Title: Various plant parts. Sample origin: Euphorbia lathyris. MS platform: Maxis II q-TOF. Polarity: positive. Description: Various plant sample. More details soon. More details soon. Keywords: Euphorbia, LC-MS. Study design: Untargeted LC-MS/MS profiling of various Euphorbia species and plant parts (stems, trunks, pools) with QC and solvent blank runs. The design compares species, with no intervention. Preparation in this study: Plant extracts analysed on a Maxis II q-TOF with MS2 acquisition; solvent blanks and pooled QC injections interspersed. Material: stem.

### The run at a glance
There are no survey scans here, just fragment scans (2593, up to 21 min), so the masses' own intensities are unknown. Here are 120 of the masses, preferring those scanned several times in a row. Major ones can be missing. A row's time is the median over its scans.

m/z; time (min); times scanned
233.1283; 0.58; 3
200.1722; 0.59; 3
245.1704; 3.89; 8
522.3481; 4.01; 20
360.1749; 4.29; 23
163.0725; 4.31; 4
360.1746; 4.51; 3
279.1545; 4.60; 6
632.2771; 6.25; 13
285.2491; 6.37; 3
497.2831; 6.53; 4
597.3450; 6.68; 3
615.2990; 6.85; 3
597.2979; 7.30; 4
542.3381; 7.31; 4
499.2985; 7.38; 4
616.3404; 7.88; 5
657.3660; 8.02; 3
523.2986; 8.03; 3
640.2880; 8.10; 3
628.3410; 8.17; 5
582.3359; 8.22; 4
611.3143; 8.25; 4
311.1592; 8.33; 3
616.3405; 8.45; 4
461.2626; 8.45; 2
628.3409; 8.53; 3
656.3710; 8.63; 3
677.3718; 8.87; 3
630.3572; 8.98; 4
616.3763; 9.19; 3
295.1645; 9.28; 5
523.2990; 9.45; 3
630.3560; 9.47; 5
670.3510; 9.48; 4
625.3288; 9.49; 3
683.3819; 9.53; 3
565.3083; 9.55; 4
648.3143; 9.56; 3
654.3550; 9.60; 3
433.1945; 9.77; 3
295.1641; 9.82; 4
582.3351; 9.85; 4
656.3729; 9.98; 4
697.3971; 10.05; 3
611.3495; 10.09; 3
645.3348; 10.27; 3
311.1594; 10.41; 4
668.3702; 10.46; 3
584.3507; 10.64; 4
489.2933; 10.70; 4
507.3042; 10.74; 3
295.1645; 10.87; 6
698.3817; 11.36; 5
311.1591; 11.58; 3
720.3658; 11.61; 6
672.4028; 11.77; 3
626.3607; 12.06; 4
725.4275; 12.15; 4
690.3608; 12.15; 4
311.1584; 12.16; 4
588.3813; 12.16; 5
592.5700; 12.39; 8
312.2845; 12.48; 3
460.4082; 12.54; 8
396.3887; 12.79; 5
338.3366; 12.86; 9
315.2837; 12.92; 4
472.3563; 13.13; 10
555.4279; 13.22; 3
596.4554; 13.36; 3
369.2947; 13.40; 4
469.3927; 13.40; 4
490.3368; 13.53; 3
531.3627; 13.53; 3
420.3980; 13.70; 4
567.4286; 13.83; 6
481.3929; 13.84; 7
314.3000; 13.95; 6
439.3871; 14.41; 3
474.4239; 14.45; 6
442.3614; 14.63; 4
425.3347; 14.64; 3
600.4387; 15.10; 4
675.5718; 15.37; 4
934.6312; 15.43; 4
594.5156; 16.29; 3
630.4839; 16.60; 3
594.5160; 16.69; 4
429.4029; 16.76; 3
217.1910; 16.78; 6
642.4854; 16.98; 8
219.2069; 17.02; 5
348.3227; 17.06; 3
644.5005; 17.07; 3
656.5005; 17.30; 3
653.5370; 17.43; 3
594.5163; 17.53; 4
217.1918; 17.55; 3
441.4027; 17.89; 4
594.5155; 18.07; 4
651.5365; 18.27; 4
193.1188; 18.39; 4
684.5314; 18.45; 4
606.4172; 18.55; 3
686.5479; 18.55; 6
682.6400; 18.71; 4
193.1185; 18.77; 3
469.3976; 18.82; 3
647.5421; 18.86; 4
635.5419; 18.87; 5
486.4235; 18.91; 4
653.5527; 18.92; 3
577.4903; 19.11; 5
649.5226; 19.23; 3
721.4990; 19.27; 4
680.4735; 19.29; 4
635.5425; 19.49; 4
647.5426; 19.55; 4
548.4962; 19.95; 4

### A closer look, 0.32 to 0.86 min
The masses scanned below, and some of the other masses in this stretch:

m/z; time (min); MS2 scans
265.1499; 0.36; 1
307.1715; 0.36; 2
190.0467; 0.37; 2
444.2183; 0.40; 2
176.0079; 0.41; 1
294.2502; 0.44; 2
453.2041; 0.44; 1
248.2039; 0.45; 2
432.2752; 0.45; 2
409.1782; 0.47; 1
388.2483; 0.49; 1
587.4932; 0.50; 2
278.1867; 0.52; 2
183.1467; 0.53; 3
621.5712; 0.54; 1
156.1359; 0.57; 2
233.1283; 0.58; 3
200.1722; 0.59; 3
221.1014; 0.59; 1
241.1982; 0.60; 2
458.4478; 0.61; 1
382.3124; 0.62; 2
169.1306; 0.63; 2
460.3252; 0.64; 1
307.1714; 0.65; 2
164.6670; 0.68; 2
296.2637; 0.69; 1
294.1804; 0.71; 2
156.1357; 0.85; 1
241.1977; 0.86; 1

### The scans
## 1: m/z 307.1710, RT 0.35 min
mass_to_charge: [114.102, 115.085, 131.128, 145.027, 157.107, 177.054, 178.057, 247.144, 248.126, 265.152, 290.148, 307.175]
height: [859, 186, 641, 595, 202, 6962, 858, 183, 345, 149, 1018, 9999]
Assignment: Low-mass fragments fit 131.128 C5H15N4+. Formula candidates: C13H24N4NaO3+ 0.09.

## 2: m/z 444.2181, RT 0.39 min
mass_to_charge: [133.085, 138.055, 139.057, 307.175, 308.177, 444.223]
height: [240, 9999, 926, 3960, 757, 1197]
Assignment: Formula candidates: C25H34NO4S+ 0.10.

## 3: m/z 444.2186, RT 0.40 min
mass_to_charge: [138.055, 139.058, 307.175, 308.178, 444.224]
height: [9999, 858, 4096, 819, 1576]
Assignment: Formula candidates: C25H34NO4S+ 0.13.

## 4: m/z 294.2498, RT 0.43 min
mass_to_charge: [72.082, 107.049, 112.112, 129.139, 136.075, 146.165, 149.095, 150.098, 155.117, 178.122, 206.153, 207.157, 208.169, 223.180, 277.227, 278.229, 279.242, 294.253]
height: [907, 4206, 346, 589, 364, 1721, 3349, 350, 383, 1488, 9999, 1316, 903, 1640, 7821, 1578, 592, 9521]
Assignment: Peaks explained: 277.227 C17H29N2O+, 206.153 C13H20NO+, 149.095 C10H13O+, 107.049 C7H7O+. Likely formula C17H31N3O ([M+H]+, ion C17H32N3O+).

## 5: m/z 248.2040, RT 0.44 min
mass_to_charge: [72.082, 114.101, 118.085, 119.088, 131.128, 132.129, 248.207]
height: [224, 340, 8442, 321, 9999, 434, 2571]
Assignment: Not annotated.

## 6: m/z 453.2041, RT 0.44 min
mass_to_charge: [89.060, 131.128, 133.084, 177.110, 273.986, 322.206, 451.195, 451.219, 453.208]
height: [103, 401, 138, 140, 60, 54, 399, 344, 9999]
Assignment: Low-mass fragments fit 131.128 C5H15N4+, 89.060 C4H9O2+. Often a marker: 89.060 (polyethylene glycol unit); isomers are possible.

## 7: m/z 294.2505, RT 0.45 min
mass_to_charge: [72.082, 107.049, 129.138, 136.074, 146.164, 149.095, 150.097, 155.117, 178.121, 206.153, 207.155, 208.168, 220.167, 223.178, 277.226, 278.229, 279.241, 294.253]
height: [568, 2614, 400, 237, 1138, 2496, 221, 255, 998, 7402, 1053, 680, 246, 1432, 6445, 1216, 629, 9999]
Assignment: Fragment formulas: 277.226 C17H29N2O+, 206.153 C13H20NO+, 149.095 C10H13O+, 107.049 C7H7O+. Likely formula C17H31N3O ([M+H]+, ion C17H32N3O+). Class: Carboximidic acids and derivatives.

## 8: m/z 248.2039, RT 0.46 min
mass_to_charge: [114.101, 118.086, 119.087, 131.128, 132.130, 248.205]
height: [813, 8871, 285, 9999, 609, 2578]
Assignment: Not annotated.

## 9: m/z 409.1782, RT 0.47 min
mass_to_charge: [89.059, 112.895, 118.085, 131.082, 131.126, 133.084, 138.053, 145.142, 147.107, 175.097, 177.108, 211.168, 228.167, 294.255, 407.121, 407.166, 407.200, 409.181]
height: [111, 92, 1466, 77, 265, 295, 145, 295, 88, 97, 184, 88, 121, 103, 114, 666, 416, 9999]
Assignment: Low-mass fragments fit 118.085 C5H12NO2+, 89.059 C4H9O2+.

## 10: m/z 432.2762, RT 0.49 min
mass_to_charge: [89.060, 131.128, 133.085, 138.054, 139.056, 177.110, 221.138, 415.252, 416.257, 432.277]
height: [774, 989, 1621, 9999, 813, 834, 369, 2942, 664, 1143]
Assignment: Mass differences fit NH3 to 415.252. Composition C18H42NO10+; not identified further. Class: Organooxygen compounds. A better scan would help confirm this.

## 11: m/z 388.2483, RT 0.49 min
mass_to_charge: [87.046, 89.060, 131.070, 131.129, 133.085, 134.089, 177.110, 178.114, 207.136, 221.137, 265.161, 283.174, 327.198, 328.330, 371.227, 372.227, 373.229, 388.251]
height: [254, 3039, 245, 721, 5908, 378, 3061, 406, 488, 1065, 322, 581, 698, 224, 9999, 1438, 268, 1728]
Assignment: Low-mass fragments fit 131.129 C5H15N4+, 89.060 C4H9O2+. Often a marker: 89.060 (polyethylene glycol unit); isomers are possible.

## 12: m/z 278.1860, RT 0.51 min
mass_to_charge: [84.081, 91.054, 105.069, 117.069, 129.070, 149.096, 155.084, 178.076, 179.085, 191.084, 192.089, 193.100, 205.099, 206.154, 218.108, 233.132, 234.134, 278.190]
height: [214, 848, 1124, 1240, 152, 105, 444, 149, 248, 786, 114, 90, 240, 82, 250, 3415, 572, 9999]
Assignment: Peaks explained: 233.132 C18H17+, 117.069 C9H9+, 105.069 C8H9+. Best ion formula, uncertain: C20H24N+.

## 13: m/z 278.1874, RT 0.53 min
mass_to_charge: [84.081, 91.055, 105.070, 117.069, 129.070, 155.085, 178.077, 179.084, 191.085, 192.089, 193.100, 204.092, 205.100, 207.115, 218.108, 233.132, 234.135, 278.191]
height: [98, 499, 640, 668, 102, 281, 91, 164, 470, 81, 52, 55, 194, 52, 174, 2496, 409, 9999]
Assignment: Assigned ions: 233.132 C18H17+, 117.069 C9H9+, 105.070 C8H9+. Composition C20H24N+; not identified further. Class: Dibenzocycloheptenes.

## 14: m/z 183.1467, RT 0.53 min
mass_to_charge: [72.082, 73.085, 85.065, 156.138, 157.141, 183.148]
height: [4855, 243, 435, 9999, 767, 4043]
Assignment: Peaks explained: 156.138 C9H18NO+, 85.065 C5H9O+, 72.082 C4H10N+. Likely formula C10H18N2O ([M+H]+, ion C10H19N2O+).
Possible structures (probability): N-(1-cyano-2-methylpropyl)-3-methylbutanamide, CC(C)CC(=O)NC(C#N)C(C)C as [M+H]+ (8%); Valrocemide, CCCC(CCC)C(=O)NCC(N)=O as [M+H-H2O]+ (4%); N-(1-cyano-2-methylpropyl)-2,2-dimethylpropanamide, CC(C)C(C#N)NC(=O)C(C)(C)C as [M+H]+ (4%); none of these (84%)

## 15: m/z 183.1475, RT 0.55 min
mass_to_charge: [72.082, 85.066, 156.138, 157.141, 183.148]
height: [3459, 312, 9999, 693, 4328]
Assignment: Fragments: 156.138 C9H18NO+, 72.082 C4H10N+. Likely formula C10H18N2O ([M+H]+, ion C10H19N2O+).
Possible structures (probability): N-(1-cyano-2-methylpropyl)-3-methylbutanamide, CC(C)CC(=O)NC(C#N)C(C)C as [M+H]+ (8%); Valrocemide, CCCC(CCC)C(=O)NCC(N)=O as [M+H-H2O]+ (4%); N-(1-cyano-2-methylpropyl)-2,2-dimethylpropanamide, CC(C)C(C#N)NC(=O)C(C)(C)C as [M+H]+ (4%); none of these (84%)

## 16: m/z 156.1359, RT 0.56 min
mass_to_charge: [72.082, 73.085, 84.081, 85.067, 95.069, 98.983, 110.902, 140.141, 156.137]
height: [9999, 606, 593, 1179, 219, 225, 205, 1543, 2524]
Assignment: Fragments: 84.081 C5H10N+, 72.082 C4H10N+. Best ion formula, uncertain: C9H18NO+.

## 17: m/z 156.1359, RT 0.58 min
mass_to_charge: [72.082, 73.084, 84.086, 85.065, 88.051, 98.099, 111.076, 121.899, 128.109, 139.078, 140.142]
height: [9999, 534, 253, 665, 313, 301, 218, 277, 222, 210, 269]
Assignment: Peaks explained: 85.065 C5H9O+, 72.082 C4H10N+. Best ion formula, uncertain: C9H18NO+.

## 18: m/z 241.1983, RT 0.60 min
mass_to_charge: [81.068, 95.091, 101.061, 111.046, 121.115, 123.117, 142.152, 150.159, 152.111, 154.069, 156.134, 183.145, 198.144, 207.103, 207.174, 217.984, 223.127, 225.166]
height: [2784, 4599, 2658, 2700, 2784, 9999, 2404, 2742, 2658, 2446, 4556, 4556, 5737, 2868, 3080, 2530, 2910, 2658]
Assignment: Low-mass fragments fit 123.117 C9H15+.

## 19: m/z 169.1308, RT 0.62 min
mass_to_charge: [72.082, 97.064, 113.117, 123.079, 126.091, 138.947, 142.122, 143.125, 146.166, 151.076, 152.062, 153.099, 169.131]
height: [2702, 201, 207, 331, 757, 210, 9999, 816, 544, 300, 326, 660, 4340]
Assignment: Low-mass fragments fit 72.082 C4H10N+.

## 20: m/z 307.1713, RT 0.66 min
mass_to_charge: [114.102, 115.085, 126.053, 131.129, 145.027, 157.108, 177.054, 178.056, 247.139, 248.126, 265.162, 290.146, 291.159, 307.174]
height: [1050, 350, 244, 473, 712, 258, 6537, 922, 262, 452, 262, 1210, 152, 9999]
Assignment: Mass differences fit NH3 to 290.146. Low-mass fragments fit 131.129 C5H15N4+, 115.085 C5H11N2O+.

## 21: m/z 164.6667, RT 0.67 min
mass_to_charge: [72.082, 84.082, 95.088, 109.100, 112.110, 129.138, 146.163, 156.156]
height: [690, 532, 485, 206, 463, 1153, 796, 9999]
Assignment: No confident match or formula.

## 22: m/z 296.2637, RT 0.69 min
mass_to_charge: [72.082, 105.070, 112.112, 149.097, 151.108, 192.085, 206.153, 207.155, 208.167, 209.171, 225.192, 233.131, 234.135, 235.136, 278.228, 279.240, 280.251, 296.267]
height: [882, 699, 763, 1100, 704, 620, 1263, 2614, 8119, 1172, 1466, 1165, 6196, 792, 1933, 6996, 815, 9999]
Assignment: Low-mass fragments fit 72.082 C4H10N+.

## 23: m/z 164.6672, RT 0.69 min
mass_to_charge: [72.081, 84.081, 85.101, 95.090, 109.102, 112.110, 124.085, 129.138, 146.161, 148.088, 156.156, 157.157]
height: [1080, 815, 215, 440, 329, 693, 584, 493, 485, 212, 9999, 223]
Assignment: No confident match or formula.

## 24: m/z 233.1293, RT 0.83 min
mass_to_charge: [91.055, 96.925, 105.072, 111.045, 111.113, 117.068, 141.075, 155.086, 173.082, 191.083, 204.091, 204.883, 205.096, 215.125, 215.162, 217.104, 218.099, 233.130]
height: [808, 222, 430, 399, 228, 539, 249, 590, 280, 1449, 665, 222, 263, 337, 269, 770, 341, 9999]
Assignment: Mass differences fit C3H6 to 191.083.

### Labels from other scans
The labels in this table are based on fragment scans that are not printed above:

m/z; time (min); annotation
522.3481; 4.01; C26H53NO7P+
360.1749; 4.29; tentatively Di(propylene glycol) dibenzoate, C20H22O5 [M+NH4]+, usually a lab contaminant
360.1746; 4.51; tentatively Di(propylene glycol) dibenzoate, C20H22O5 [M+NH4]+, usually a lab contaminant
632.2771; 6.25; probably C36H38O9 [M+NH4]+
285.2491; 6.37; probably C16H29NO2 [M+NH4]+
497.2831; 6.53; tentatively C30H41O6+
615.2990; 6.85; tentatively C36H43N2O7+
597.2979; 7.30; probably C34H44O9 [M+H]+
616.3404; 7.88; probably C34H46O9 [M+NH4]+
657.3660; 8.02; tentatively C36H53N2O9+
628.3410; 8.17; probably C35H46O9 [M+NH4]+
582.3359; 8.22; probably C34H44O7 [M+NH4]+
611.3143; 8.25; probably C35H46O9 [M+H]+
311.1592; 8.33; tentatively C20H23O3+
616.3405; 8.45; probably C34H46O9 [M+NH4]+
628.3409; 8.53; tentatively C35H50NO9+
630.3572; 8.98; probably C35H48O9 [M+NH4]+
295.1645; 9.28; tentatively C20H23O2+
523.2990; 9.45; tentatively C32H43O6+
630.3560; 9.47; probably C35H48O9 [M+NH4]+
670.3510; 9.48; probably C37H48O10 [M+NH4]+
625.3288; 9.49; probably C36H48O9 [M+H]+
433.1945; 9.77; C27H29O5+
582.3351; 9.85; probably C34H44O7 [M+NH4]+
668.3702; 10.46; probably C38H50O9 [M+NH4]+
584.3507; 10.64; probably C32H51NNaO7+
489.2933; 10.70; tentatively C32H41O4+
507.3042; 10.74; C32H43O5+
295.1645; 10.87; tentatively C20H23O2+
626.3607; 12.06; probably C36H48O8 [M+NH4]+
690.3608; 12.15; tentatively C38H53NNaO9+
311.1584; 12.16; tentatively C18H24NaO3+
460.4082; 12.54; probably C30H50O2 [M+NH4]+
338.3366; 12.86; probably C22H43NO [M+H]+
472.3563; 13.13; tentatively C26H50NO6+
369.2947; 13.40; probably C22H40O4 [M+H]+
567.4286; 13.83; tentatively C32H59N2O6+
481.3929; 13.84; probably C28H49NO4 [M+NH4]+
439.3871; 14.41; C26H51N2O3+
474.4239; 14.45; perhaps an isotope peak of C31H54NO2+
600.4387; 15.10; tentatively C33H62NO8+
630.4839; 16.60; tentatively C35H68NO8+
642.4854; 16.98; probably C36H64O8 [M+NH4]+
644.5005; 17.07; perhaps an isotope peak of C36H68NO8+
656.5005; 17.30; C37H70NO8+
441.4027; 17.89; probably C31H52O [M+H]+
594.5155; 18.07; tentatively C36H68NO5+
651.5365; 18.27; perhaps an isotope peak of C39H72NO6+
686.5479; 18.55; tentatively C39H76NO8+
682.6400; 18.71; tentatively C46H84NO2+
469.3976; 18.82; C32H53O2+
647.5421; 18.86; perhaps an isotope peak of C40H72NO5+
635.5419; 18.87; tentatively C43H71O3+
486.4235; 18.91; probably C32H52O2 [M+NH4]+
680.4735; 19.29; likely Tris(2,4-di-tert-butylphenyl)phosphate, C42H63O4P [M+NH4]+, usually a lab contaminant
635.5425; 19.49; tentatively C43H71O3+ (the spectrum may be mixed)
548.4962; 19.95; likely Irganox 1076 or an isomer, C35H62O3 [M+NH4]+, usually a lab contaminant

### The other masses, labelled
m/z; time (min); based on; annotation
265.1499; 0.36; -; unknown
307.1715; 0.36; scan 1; unknown
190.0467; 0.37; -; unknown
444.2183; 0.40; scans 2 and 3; unknown
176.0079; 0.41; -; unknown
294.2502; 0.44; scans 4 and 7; probably C17H31N3O [M+H]+
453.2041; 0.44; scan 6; unknown
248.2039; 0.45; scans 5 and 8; unknown
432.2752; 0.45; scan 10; probably C18H42NO10+
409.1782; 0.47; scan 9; unknown
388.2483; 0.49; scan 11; unknown
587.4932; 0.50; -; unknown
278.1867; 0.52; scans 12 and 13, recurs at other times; tentatively C20H24N+ (perhaps background, or a peak's tail)
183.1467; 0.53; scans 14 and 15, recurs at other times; probably C10H18N2O [M+H]+ (perhaps background, or a peak's tail)
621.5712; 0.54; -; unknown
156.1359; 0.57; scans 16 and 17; tentatively C9H18NO+
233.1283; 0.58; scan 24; unknown
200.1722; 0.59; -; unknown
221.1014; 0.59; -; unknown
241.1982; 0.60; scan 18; unknown
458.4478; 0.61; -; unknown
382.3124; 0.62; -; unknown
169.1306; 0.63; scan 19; unknown
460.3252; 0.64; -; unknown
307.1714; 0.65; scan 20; unknown
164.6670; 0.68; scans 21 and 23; unknown
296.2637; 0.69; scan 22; unknown
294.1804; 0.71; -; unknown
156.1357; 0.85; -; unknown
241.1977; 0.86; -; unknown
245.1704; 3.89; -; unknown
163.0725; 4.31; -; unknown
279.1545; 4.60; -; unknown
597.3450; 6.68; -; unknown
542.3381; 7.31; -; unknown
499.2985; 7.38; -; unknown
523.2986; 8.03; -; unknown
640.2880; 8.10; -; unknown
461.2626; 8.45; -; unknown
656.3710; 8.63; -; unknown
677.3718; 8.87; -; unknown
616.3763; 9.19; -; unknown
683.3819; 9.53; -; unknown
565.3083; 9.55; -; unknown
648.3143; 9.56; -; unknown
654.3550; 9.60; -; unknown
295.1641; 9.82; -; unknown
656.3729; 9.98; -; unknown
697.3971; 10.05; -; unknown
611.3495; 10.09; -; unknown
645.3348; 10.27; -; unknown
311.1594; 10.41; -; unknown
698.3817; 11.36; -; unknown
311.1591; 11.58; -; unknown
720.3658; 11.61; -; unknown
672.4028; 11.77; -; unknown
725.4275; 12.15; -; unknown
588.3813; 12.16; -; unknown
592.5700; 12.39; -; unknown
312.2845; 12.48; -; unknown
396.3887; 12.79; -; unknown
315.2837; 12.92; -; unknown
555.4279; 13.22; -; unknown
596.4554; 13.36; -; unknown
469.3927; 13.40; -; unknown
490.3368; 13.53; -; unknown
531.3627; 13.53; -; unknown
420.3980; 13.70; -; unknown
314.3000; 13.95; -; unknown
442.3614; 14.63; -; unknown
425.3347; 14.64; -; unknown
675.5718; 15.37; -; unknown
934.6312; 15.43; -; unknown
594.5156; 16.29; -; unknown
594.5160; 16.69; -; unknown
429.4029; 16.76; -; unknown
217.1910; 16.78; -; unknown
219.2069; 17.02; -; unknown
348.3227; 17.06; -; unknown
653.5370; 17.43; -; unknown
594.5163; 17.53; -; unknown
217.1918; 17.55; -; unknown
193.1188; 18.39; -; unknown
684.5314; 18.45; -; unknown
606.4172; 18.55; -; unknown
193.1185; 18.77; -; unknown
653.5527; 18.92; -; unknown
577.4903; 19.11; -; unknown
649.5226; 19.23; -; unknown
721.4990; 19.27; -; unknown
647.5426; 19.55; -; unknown